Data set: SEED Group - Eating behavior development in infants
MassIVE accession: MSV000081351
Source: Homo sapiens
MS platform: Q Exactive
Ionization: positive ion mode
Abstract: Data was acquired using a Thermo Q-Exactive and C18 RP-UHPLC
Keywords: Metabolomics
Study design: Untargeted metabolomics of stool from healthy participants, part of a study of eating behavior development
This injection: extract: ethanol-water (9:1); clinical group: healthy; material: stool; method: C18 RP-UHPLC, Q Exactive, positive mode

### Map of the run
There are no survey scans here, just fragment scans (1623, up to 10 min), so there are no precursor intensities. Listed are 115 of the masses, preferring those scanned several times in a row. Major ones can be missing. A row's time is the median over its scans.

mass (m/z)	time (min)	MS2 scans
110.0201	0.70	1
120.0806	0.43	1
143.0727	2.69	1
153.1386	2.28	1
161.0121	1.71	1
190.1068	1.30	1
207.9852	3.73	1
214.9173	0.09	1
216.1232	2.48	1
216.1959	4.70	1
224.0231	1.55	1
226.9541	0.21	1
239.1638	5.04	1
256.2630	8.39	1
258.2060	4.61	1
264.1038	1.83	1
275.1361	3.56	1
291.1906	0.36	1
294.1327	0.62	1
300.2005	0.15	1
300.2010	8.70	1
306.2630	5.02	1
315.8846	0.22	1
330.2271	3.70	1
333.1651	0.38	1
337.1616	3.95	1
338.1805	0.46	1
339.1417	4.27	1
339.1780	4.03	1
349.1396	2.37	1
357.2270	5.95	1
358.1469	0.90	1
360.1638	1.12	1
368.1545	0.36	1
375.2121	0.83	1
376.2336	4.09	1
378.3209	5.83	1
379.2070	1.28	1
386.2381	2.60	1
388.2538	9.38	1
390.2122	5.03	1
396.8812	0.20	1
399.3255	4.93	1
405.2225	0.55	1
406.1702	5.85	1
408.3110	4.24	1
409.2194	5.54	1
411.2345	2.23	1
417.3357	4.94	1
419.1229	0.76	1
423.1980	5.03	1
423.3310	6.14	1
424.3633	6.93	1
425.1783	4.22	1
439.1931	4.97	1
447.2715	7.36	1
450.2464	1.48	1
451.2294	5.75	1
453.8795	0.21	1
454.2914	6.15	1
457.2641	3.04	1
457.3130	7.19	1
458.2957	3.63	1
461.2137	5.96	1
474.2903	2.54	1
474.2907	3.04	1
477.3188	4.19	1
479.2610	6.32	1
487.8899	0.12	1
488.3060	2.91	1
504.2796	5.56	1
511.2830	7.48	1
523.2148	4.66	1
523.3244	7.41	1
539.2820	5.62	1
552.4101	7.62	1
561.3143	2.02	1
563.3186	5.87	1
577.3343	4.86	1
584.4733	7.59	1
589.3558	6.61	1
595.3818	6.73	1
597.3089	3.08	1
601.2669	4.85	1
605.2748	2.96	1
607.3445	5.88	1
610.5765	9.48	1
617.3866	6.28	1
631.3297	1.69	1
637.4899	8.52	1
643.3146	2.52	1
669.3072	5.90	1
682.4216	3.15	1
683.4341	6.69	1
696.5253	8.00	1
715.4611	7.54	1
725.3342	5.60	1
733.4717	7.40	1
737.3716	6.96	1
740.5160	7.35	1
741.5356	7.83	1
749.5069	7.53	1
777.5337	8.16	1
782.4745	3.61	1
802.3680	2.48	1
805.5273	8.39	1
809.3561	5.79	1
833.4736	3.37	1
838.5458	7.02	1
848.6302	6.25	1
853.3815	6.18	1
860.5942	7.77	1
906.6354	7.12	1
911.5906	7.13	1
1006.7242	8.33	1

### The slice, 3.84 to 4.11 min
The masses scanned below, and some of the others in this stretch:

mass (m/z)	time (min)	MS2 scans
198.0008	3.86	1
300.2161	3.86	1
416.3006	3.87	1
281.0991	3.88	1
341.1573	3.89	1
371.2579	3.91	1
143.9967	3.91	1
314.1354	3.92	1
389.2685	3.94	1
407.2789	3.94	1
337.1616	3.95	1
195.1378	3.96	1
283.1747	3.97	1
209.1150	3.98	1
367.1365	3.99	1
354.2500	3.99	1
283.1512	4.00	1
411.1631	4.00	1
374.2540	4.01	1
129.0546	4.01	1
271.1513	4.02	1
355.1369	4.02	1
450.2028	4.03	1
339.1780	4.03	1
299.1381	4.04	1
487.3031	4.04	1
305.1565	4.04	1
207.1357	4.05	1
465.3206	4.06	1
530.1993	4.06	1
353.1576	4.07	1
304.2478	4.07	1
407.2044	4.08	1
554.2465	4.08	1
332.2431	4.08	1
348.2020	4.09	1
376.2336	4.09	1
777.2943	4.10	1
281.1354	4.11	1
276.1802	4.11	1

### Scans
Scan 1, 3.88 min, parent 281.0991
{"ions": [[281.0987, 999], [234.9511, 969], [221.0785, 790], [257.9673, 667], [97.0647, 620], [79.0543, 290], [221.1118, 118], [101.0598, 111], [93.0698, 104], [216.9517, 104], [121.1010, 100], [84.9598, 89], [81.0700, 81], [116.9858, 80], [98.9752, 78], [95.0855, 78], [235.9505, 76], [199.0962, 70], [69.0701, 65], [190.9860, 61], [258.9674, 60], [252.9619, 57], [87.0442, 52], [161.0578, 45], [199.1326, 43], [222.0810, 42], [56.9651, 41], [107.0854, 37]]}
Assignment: Ion C12H18NaO6+, likely [M+Na]+ of C12H18O6; structure open. Estimated probability 0.78.
Chance of each structure for C12H18O6 [M+Na]+: 0.06 (2,3-diacetyloxycyclohexyl) acetate, CC(=O)OC1CCCC(OC(C)=O)C1OC(C)=O; 0.04 [(2R,3S)-2,3-diacetyloxyhex-5-enyl] acetate, C=CCC(OC(C)=O)C(COC(C)=O)OC(C)=O; 0.90 something else
Assigned peaks: 69.0701: C5H9+; 79.0543: C6H7+; 81.0700: C6H9+; 87.0442: C4H7O2+ (C8H11NaO4 lost); 93.0698: C7H9+ (C5H9NaO6 lost); 95.0855: C7H11+ (C5H7NaO6 lost); 97.0647: C6H9O+ (C6H9NaO5 lost); 101.0598: C5H9O2+ (C7H9NaO4 lost); 121.1010: C9H13+ (C3H5NaO6 lost); 161.0578: C8H10NaO2+ (C4H8O4 lost); 199.0962: C10H15O4+ (C2H3NaO2 lost); 221.0785: C10H14NaO4+ (C2H4O2 lost); 281.0987: C12H18NaO6+ precursor

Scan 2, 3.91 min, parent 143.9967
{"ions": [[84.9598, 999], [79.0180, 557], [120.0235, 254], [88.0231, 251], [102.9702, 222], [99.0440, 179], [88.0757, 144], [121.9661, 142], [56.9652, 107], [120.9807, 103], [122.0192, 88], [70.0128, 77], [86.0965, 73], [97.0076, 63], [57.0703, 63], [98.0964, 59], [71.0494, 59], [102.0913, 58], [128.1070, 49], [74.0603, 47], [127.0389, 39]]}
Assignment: Likely inorganic or metal-containing ion. A better scan would help confirm this. Estimated probability 0.78.

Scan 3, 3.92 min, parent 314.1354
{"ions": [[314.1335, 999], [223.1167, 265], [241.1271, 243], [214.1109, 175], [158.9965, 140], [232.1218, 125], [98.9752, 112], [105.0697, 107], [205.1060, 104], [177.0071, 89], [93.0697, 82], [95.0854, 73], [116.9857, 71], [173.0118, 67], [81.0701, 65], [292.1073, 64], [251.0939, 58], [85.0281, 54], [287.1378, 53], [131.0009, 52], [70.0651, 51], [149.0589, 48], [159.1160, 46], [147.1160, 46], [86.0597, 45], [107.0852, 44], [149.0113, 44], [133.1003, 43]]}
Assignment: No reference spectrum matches. Formula: undetermined. Fragments with one fitting formula: 107.0852 C8H11+, 105.0697 C8H9+, 95.0854 C7H11+, 93.0697 C7H9+, 86.0597 C4H8NO+, 85.0281 C4H5O2+, 81.0701 C6H9+, 70.0651 C4H8N+.

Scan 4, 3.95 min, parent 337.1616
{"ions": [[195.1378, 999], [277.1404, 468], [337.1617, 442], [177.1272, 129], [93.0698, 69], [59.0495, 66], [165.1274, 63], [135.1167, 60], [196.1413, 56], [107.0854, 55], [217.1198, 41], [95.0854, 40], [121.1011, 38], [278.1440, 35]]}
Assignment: Ion C16H26NaO6+, likely [M+Na]+ of C16H26O6; structure open. Estimated probability 0.89.
Assigned peaks: 59.0495: C3H7O+; 93.0698: C7H9+; 107.0854: C8H11+; 135.1167: C10H15+; 165.1274: C11H17O+ (C5H9NaO5 lost); 177.1272: C12H17O+ (C4H9NaO5 lost); 195.1378: C12H19O2+ (C4H7NaO4 lost); 217.1198: C12H18NaO2+ (C4H8O4 lost); 277.1404: C14H22NaO4+ (C2H4O2 lost); 337.1617: C16H26NaO6+ precursor

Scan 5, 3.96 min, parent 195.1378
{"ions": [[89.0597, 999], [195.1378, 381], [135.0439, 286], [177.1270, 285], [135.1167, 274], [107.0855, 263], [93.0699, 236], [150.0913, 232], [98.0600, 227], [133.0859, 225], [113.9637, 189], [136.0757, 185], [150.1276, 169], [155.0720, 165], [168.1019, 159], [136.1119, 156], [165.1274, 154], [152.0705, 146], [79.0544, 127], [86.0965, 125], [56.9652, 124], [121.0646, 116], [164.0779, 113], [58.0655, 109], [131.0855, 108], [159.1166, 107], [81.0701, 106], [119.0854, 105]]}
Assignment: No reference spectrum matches. Formula: undetermined. Precursor loses H2O to 177.1270, CH2O to 165.1274, 2 H2O to 159.1166, C2H4O2 to 135.1167. Fragments with one fitting formula: 165.1274 C11H17O+, 150.1276 C10H16N+, 150.0913 C9H12NO+, 136.1119 C9H14N+, 136.0757 C8H10NO+, 135.1167 C10H15+, 121.0646 C8H9O+, 119.0854 C9H11+, 107.0855 C8H11+, 93.0699 C7H9+, 89.0597 C4H9O2+, 86.0965 C5H12N+, 81.0701 C6H9+, 79.0544 C6H7+, 58.0655 C3H8N+.

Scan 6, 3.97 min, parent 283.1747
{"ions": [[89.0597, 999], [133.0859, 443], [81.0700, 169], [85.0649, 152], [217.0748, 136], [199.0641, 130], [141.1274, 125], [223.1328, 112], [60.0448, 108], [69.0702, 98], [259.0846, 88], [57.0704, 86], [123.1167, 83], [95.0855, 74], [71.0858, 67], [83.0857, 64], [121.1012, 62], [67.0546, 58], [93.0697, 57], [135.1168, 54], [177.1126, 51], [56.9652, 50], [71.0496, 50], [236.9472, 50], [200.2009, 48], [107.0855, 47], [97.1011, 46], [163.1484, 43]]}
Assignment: Likely Hexaethylene glycol, OCCOCCOCCOCCOCCOCCO (C12H26O7, [M+H]+). Estimated probability 0.79.
Chance of each structure for C12H26O7 [M+H]+: 0.79 Hexaethylene glycol, OCCOCCOCCOCCOCCOCCO; 0.21 something else
Assigned peaks: 57.0704: C4H9+; 67.0546: C5H7+; 69.0702: C5H9+; 71.0496: C4H7O+; 71.0858: C5H11+; 81.0700: C6H9+; 83.0857: C6H11+; 85.0649: C5H9O+; 89.0597: C4H9O2+ (piece *CCOCCO); 93.0697: C7H9+; 95.0855: C7H11+; 97.1011: C7H13+; 107.0855: C8H11+; 121.1012: C9H13+; 123.1167: C9H15+; 135.1168: C10H15+; 141.1274: C9H17O+; 177.1126: C8H17O4+ (piece *CCOCCOCCOCCO)

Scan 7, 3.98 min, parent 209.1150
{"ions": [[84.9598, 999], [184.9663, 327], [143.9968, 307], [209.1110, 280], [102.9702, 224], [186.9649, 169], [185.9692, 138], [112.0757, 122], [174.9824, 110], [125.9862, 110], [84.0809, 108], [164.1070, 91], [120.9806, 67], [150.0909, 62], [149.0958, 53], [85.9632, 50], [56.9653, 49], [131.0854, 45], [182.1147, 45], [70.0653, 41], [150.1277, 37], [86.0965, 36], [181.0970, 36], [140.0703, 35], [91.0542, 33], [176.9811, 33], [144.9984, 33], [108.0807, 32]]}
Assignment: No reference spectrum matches. Formula: undetermined. Fragments with one fitting formula: 164.1070 C10H14NO+, 149.0958 C10H13O+, 84.0809 C5H10N+.

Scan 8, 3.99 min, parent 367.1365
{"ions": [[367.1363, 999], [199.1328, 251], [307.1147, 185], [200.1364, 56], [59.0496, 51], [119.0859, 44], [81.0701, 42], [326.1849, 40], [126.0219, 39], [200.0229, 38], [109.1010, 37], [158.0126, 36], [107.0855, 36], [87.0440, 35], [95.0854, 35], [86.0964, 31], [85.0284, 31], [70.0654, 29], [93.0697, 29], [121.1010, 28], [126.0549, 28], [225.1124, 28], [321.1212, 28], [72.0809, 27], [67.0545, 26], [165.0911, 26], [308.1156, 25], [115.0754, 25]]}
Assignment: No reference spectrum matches. Formula: undetermined. Precursor loses C2H4O2 to 307.1147. Fragments with one fitting formula: 165.0911 C10H13O2+, 126.0549 C6H8NO2+, 121.1010 C9H13+, 119.0859 C9H11+, 115.0754 C6H11O2+, 109.1010 C8H13+, 107.0855 C8H11+, 95.0854 C7H11+, 93.0697 C7H9+, 87.0440 C4H7O2+, 86.0964 C5H12N+, 85.0284 C4H5O2+, 81.0701 C6H9+, 72.0809 C4H10N+, 70.0654 C4H8N+, 67.0545 C5H7+, 59.0496 C3H7O+.

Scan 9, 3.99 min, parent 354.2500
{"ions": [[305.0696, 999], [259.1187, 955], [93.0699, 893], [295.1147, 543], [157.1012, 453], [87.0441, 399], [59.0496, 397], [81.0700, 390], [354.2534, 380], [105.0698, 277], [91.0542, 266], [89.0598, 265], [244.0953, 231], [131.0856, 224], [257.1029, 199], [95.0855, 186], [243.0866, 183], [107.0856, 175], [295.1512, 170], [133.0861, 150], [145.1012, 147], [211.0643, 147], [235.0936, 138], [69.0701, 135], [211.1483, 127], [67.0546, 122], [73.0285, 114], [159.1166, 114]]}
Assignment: Best ion formula, uncertain: C24H33O2+. What was isolated is the M+1 isotope of that ion. Estimated probability 0.76.

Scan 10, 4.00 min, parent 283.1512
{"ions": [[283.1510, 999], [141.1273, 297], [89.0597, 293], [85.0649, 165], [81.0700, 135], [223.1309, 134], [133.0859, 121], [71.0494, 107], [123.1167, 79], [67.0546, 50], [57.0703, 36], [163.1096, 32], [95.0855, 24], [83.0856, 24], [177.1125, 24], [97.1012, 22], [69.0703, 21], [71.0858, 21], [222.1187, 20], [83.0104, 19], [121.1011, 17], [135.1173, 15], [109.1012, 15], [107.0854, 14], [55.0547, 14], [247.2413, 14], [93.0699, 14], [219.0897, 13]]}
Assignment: Best ion formula, uncertain: C13H24NaO5+. Estimated probability 0.83.
Assigned peaks: 55.0547: C4H7+; 57.0703: C4H9+; 67.0546: C5H7+; 69.0703: C5H9+; 71.0494: C4H7O+; 71.0858: C5H11+; 81.0700: C6H9+; 83.0104: C2H4NaO2+; 83.0856: C6H11+; 85.0649: C5H9O+ (C8H15NaO4 lost); 89.0597: C4H9O2+ (C9H15NaO3 lost); 93.0699: C7H9+; 95.0855: C7H11+ (C6H13NaO5 lost); 97.1012: C7H13+ (C6H11NaO5 lost); 107.0854: C8H11+; 109.1012: C8H13+ (C5H11NaO5 lost); 121.1011: C9H13+; 123.1167: C9H15+ (C4H9NaO5 lost); 135.1173: C10H15+; 141.1273: C9H17O+ (C4H7NaO4 lost); 163.1096: C9H16NaO+ (C4H8O4 lost); 177.1125: C8H17O4+ (C5H7NaO lost); 223.1309: C11H20NaO3+ (C2H4O2 lost); 283.1510: C13H24NaO5+ precursor

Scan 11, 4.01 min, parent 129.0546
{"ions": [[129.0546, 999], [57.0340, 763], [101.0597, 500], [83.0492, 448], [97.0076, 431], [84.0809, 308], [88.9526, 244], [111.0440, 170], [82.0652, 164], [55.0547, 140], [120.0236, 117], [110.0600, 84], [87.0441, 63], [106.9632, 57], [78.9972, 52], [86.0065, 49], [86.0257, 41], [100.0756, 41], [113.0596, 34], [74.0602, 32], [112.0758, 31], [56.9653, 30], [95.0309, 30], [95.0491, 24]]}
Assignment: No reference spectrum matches. Formula: undetermined. Precursor loses H2O to 111.0440, CO to 101.0597, CH2O2 to 83.0492, C2H2O3 to 55.0547. Fragments with one fitting formula: 111.0440 C6H7O2+, 101.0597 C5H9O2+, 87.0441 C4H7O2+, 83.0492 C5H7O+, 57.0340 C3H5O+, 55.0547 C4H7+.

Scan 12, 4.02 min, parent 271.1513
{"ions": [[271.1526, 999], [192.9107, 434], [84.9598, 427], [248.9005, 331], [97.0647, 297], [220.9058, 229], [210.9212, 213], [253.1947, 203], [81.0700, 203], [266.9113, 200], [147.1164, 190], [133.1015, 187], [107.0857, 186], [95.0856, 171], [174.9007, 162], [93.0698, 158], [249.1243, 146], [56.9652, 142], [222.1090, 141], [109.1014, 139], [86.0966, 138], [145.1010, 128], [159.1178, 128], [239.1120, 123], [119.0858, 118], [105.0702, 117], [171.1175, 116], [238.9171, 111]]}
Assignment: Likely inorganic or metal-containing ion. A better scan would help confirm this. Estimated probability 0.78.

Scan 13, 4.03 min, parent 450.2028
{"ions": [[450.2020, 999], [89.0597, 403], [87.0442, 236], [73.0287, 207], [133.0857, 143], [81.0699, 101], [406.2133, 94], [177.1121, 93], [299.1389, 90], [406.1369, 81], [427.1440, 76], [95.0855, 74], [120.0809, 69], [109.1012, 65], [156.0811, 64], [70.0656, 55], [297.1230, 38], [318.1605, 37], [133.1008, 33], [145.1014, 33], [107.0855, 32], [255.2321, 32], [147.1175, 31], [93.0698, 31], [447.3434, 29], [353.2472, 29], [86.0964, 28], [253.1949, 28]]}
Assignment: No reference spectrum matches. Formula: undetermined. Precursor loses CO2 to 406.2133. Fragments with one fitting formula: 156.0811 C11H10N+, 145.1014 C11H13+, 120.0809 C8H10N+, 109.1012 C8H13+, 107.0855 C8H11+, 95.0855 C7H11+, 93.0698 C7H9+, 89.0597 C4H9O2+, 87.0442 C4H7O2+, 86.0964 C5H12N+, 81.0699 C6H9+, 73.0287 C3H5O2+, 70.0656 C4H8N+.

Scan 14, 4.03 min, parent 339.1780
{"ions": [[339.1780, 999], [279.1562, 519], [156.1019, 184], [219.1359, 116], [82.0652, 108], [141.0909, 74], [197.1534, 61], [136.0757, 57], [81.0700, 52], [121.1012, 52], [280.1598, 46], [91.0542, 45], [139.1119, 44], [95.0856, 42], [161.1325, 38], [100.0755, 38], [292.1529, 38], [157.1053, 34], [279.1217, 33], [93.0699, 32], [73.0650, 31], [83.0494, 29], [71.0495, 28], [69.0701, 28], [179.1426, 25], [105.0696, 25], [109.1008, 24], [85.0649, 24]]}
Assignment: Ion C16H28NaO6+, likely [M+Na]+ of C16H28O6; structure open. Estimated probability 0.70.
Assigned peaks: 69.0701: C5H9+; 71.0495: C4H7O+; 73.0650: C4H9O+; 81.0700: C6H9+; 83.0494: C5H7O+; 85.0649: C5H9O+; 91.0542: C7H7+; 93.0699: C7H9+; 95.0856: C7H11+; 105.0696: C8H9+; 109.1008: C8H13+; 121.1012: C9H13+; 139.1119: C9H15O+; 141.0909: C8H13O2+ (C8H15NaO4 lost); 161.1325: C12H17+; 179.1426: C12H19O+ (C4H9NaO5 lost); 197.1534: C12H21O2+ (C4H7NaO4 lost); 219.1359: C12H20NaO2+ (C4H8O4 lost); 279.1562: C14H24NaO4+ (C2H4O2 lost); 339.1780: C16H28NaO6+ precursor

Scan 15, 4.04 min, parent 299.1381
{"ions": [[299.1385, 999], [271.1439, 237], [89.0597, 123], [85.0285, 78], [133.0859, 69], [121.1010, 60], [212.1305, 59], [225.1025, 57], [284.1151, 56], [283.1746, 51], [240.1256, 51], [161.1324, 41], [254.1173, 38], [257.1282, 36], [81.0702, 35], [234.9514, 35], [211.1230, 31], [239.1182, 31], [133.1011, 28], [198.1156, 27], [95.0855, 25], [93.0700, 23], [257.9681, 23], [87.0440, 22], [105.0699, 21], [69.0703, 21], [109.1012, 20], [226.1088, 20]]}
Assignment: Ion C17H19N2O3+, likely [M+H]+ of C17H18N2O3; structure open. Estimated probability 0.84.
Assigned peaks: 69.0703: C5H9+; 81.0702: C6H9+; 85.0285: C4H5O2+; 87.0440: C4H7O2+; 93.0700: C7H9+; 95.0855: C7H11+; 105.0699: C8H9+ (C9H10N2O3 lost); 109.1012: C8H13+ (C9H6N2O3 lost); 121.1010: C9H13+ (C8H6N2O3 lost); 198.1156: C13H14N2+•; 211.1230: C14H15N2+ (C3H4O3 lost); 212.1305: C14H16N2+•; 225.1025: C14H13N2O+ (C3H6O2 lost); 239.1182: C15H15N2O+ (C2H4O2 lost); 240.1256: C15H16N2O+•; 254.1173: C16H16NO2+ (CH3NO lost); 257.1282: C15H17N2O2+ (C2H2O lost); 271.1439: C16H19N2O2+ (CO lost); 284.1151: C16H16N2O3+•; 299.1385: C17H19N2O3+ precursor

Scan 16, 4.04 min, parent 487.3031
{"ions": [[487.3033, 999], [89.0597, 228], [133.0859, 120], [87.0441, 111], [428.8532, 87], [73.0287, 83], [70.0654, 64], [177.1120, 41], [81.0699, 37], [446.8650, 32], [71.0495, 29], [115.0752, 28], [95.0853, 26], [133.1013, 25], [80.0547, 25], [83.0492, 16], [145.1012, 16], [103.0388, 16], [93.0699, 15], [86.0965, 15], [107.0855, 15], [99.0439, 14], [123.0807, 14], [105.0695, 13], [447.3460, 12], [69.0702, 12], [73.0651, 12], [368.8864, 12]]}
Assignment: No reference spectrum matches. Formula: undetermined. Fragments with one fitting formula: 145.1012 C11H13+, 123.0807 C8H11O+, 115.0752 C6H11O2+, 107.0855 C8H11+, 105.0695 C8H9+, 103.0388 C4H7O3+, 99.0439 C5H7O2+, 95.0853 C7H11+, 93.0699 C7H9+, 89.0597 C4H9O2+, 87.0441 C4H7O2+, 86.0965 C5H12N+, 83.0492 C5H7O+, 81.0699 C6H9+, 73.0651 C4H9O+, 73.0287 C3H5O2+, 71.0495 C4H7O+, 70.0654 C4H8N+, 69.0702 C5H9+.

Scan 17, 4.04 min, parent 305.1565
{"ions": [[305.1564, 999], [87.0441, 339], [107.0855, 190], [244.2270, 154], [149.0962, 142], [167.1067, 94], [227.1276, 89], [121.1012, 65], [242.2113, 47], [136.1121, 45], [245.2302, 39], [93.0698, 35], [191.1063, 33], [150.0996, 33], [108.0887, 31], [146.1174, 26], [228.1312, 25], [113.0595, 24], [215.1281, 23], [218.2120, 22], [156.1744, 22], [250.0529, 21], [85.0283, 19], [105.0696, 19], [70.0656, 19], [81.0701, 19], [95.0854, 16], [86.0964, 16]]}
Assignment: Comes out with scan 6, and the two masses fit one molecule, C12H26O7, as [M+H]+ there and [M+Na]+ here. Likely Hexaethylene glycol, OCCOCCOCCOCCOCCOCCO (C12H26O7, [M+Na]+). This ion alone may not settle the call. Estimated probability 0.81.
Assigned peaks: 81.0701: C6H9+; 85.0283: C4H5O2+; 87.0441: C4H7O2+; 93.0698: C7H9+; 95.0854: C7H11+; 105.0696: C8H9+; 107.0855: C8H11+; 113.0595: C6H9O2+; 121.1012: C9H13+; 149.0962: C10H13O+; 167.1067: C10H15O2+; 215.1281: C11H19O4+; 227.1276: C12H19O4+; 305.1564: C12H26NaO7+ precursor

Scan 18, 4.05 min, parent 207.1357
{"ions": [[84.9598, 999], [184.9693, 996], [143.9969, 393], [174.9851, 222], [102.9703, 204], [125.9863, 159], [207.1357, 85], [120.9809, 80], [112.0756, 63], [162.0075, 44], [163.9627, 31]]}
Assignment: Best ion formula, uncertain: C11H20NaO2+. This ion alone may not settle the call. Much of the strong signal is not assigned to this ion.

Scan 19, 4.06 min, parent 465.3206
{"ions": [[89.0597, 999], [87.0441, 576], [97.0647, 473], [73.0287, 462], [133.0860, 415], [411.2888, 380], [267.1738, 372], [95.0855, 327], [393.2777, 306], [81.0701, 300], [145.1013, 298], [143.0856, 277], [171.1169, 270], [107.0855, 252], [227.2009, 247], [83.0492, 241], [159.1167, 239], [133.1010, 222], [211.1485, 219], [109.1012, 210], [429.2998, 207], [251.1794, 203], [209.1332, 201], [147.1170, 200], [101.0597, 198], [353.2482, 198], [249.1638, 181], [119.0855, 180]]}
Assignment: Tentatively Ecdysone, CC(C(O)CCC(C)(C)O)C1CCC2(O)C3=CC(=O)C4CC(O)C(O)CC4(C)C3CCC12C (C27H44O6, [M+H]+). Estimated probability 0.58.
Chance of each structure for C27H44O6 [M+H]+: 0.58 Ecdysone, CC(C(O)CCC(C)(C)O)C1CCC2(O)C3=CC(=O)C4CC(O)C(O)CC4(C)C3CCC12C; 0.42 something else
Assigned peaks: 73.0287: C3H5O2+; 81.0701: C6H9+; 83.0492: C5H7O+; 87.0441: C4H7O2+; 95.0855: C7H11+; 97.0647: C6H9O+; 101.0597: C5H9O2+; 107.0855: C8H11+; 109.1012: C8H13+; 119.0855: C9H11+; 143.0856: C11H11+; 145.1013: C11H13+; 147.1170: C11H15+; 159.1167: C12H15+; 171.1169: C13H15+; 209.1332: C16H17+; 211.1485: C16H19+; 227.2009: C14H27O2+; 249.1638: C19H21+; 251.1794: C19H23+; 353.2482: C24H33O2+; 393.2777: C27H37O2+; 411.2888: C27H39O3+ (3 H2O lost); 429.2998: C27H41O4+ (2 H2O lost)

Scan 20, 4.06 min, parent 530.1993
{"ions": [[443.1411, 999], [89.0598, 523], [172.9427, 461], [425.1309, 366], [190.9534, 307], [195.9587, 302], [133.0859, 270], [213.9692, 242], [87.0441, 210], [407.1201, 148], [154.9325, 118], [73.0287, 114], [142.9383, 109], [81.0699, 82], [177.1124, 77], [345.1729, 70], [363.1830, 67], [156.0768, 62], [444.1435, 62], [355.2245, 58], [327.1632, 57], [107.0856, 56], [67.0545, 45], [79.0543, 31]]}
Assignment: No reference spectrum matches. Formula: undetermined. Fragments with one fitting formula: 156.0768 C6H10N3O2+, 107.0856 C8H11+, 89.0598 C4H9O2+, 87.0441 C4H7O2+, 81.0699 C6H9+, 73.0287 C3H5O2+.

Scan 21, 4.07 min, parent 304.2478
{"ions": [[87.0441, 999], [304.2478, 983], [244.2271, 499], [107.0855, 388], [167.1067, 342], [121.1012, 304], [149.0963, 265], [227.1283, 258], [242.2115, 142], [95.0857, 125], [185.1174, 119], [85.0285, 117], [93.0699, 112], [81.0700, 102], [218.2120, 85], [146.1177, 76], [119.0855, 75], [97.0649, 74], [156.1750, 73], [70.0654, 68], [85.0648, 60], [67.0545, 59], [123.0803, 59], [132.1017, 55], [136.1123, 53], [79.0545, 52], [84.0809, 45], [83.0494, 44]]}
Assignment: Best ion formula, uncertain: C16H34NO4+. A better scan would help confirm this. Estimated probability 0.73.
Chance of each structure for C16H34NO4 [M]+: 0.14 CCCCCCCCCC[N+](CCO)(CCO)CC(=O)O (in silico); 0.86 something else
Assigned peaks: 67.0545: C5H7+; 70.0654: C4H8N+; 79.0545: C6H7+; 81.0700: C6H9+; 83.0494: C5H7O+; 84.0809: C5H10N+; 85.0285: C4H5O2+; 85.0648: C5H9O+; 87.0441: C4H7O2+; 93.0699: C7H9+; 95.0857: C7H11+; 97.0649: C6H9O+; 107.0855: C8H11+; 119.0855: C9H11+; 121.1012: C9H13+; 123.0803: C8H11O+; 132.1017: C6H14NO2+ (C10H20O2 lost); 136.1123: C9H14N+; 146.1177: C7H16NO2+ (C9H18O2 lost); 149.0963: C10H13O+; 156.1750: C10H22N+ (C6H12O4 lost); 167.1067: C10H15O2+; 218.2120: C12H28NO2+ (C4H6O2 lost); 242.2115: C14H28NO2+ (C2H6O2 lost); 244.2271: C14H30NO2+ (C2H4O2 lost); 304.2478: C16H34NO4+ precursor

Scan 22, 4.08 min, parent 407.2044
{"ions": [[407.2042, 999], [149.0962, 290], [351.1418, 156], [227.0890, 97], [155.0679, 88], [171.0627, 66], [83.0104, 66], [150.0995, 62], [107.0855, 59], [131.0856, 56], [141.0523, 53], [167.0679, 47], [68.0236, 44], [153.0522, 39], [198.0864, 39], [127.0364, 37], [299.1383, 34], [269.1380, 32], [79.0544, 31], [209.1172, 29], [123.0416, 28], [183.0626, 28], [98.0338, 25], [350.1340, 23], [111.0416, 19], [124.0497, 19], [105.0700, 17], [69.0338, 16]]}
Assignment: Ion C20H32NaO7+, likely [M+Na]+ of C20H32O7; structure open. Estimated probability 0.75.
Assigned peaks: 69.0338: C4H5O+; 79.0544: C6H7+; 83.0104: C2H4NaO2+; 105.0700: C8H9+; 107.0855: C8H11+; 111.0416: C4H8NaO2+; 123.0416: C5H8NaO2+; 127.0364: C4H8NaO3+; 131.0856: C10H11+; 141.0523: C5H10NaO3+; 149.0962: C10H13O+; 153.0522: C6H10NaO3+; 155.0679: C6H12NaO3+; 167.0679: C7H12NaO3+; 171.0627: C6H12NaO4+; 183.0626: C7H12NaO4+; 209.1172: C12H17O3+ (C8H15NaO4 lost); 227.0890: C9H16NaO5+ (C11H16O2 lost); 269.1380: C14H21O5+ (C6H11NaO2 lost); 351.1418: C16H24NaO7+ (C4H8 lost); 407.2042: C20H32NaO7+ precursor

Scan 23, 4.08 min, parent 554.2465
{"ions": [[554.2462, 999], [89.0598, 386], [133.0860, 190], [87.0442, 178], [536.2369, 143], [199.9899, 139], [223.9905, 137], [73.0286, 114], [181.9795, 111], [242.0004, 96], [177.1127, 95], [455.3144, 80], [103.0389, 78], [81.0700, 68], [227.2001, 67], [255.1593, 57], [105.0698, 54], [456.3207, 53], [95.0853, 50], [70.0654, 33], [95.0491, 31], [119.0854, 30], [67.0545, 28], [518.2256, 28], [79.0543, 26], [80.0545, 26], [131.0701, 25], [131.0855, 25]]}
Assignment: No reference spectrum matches. Formula candidates: C23H41ClN3O10+, score 0.19. Precursor loses H2O to 536.2369. Fragments with one fitting formula: 131.0855 C10H11+, 131.0701 C6H11O3+, 119.0854 C9H11+, 105.0698 C8H9+, 103.0389 C4H7O3+, 95.0853 C7H11+, 95.0491 C6H7O+, 89.0598 C4H9O2+, 87.0442 C4H7O2+, 81.0700 C6H9+, 79.0543 C6H7+, 73.0286 C3H5O2+, 70.0654 C4H8N+, 67.0545 C5H7+.

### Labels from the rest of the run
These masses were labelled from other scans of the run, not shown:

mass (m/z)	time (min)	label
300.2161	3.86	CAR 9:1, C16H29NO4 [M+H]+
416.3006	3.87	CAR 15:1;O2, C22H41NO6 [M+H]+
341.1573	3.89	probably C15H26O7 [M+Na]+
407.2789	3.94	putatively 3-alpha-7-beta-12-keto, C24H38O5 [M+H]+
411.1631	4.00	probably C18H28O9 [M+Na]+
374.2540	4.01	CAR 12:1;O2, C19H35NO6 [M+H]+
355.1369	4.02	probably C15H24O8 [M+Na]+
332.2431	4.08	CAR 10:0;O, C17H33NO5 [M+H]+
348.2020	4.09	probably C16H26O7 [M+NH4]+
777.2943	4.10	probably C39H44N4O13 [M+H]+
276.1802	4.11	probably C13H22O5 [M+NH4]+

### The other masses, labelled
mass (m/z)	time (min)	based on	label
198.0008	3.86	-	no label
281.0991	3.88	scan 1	probably C12H18O6 [M+Na]+
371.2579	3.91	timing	probably [M+H-2H2O]+ of the molecule that gives 407.2789 (putatively 3-alpha-7-beta-12-keto)
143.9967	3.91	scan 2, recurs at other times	probably an inorganic or metal-containing ion (perhaps background, or a peak's tail)
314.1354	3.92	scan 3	no label
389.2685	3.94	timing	probably [M+H-H2O]+ of the molecule that gives 407.2789 (putatively 3-alpha-7-beta-12-keto)
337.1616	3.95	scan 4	probably C16H26O6 [M+Na]+
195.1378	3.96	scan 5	no label
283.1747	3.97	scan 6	likely Hexaethylene glycol, C12H26O7 [M+H]+, usually a lab contaminant
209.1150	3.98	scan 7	no label
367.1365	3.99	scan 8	no label
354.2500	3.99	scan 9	perhaps an isotope peak of C24H33O2+
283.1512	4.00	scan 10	tentatively C13H24NaO5+
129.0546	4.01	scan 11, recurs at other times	no label (perhaps background, or a peak's tail)
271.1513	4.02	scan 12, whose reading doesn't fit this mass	no label
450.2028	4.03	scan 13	no label
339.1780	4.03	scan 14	probably C16H28O6 [M+Na]+
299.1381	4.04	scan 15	probably C17H18N2O3 [M+H]+
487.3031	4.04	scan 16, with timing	probably [M+Na]+ of the molecule that gives 465.3206 (tentatively Ecdysone)
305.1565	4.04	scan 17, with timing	probably [M+Na]+ of the molecule that gives 283.1747 (likely Hexaethylene glycol), usually a lab contaminant
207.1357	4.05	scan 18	tentatively C11H20NaO2+ (the spectrum may be mixed)
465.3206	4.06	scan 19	tentatively Ecdysone, C27H44O6 [M+H]+
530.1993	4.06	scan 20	no label
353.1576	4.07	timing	probably [M+Na]+ of the molecule that gives 348.2020 (C16H26O7)
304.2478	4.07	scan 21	tentatively C16H34NO4+
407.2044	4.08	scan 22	probably C20H32O7 [M+Na]+
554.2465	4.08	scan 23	no label
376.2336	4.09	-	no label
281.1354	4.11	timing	probably [M+Na]+ of the molecule that gives 276.1802 (C13H22O5)

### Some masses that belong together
- At 3.94 min, 3 masses probably come from one molecule, putatively 3-alpha-7-beta-12-keto (C24H38O5): 407.2789 [M+H]+, 389.2685 [M+H-H2O]+ and 371.2579 [M+H-2H2O]+.
- At 3.97 min, 2 masses probably come from one molecule, likely Hexaethylene glycol (C12H26O7), usually a lab contaminant: 283.1747 [M+H]+ and 305.1565 [M+Na]+.
- At 4.06 min, 2 masses probably come from one molecule, tentatively Ecdysone (C27H44O6): 465.3206 [M+H]+ and 487.3031 [M+Na]+.
- At 4.09 min, 2 masses probably come from one molecule, C16H26O7: 348.2020 [M+NH4]+ and 353.1576 [M+Na]+.
- At 4.11 min, 2 masses probably come from one molecule, C13H22O5: 276.1802 [M+NH4]+ and 281.1354 [M+Na]+.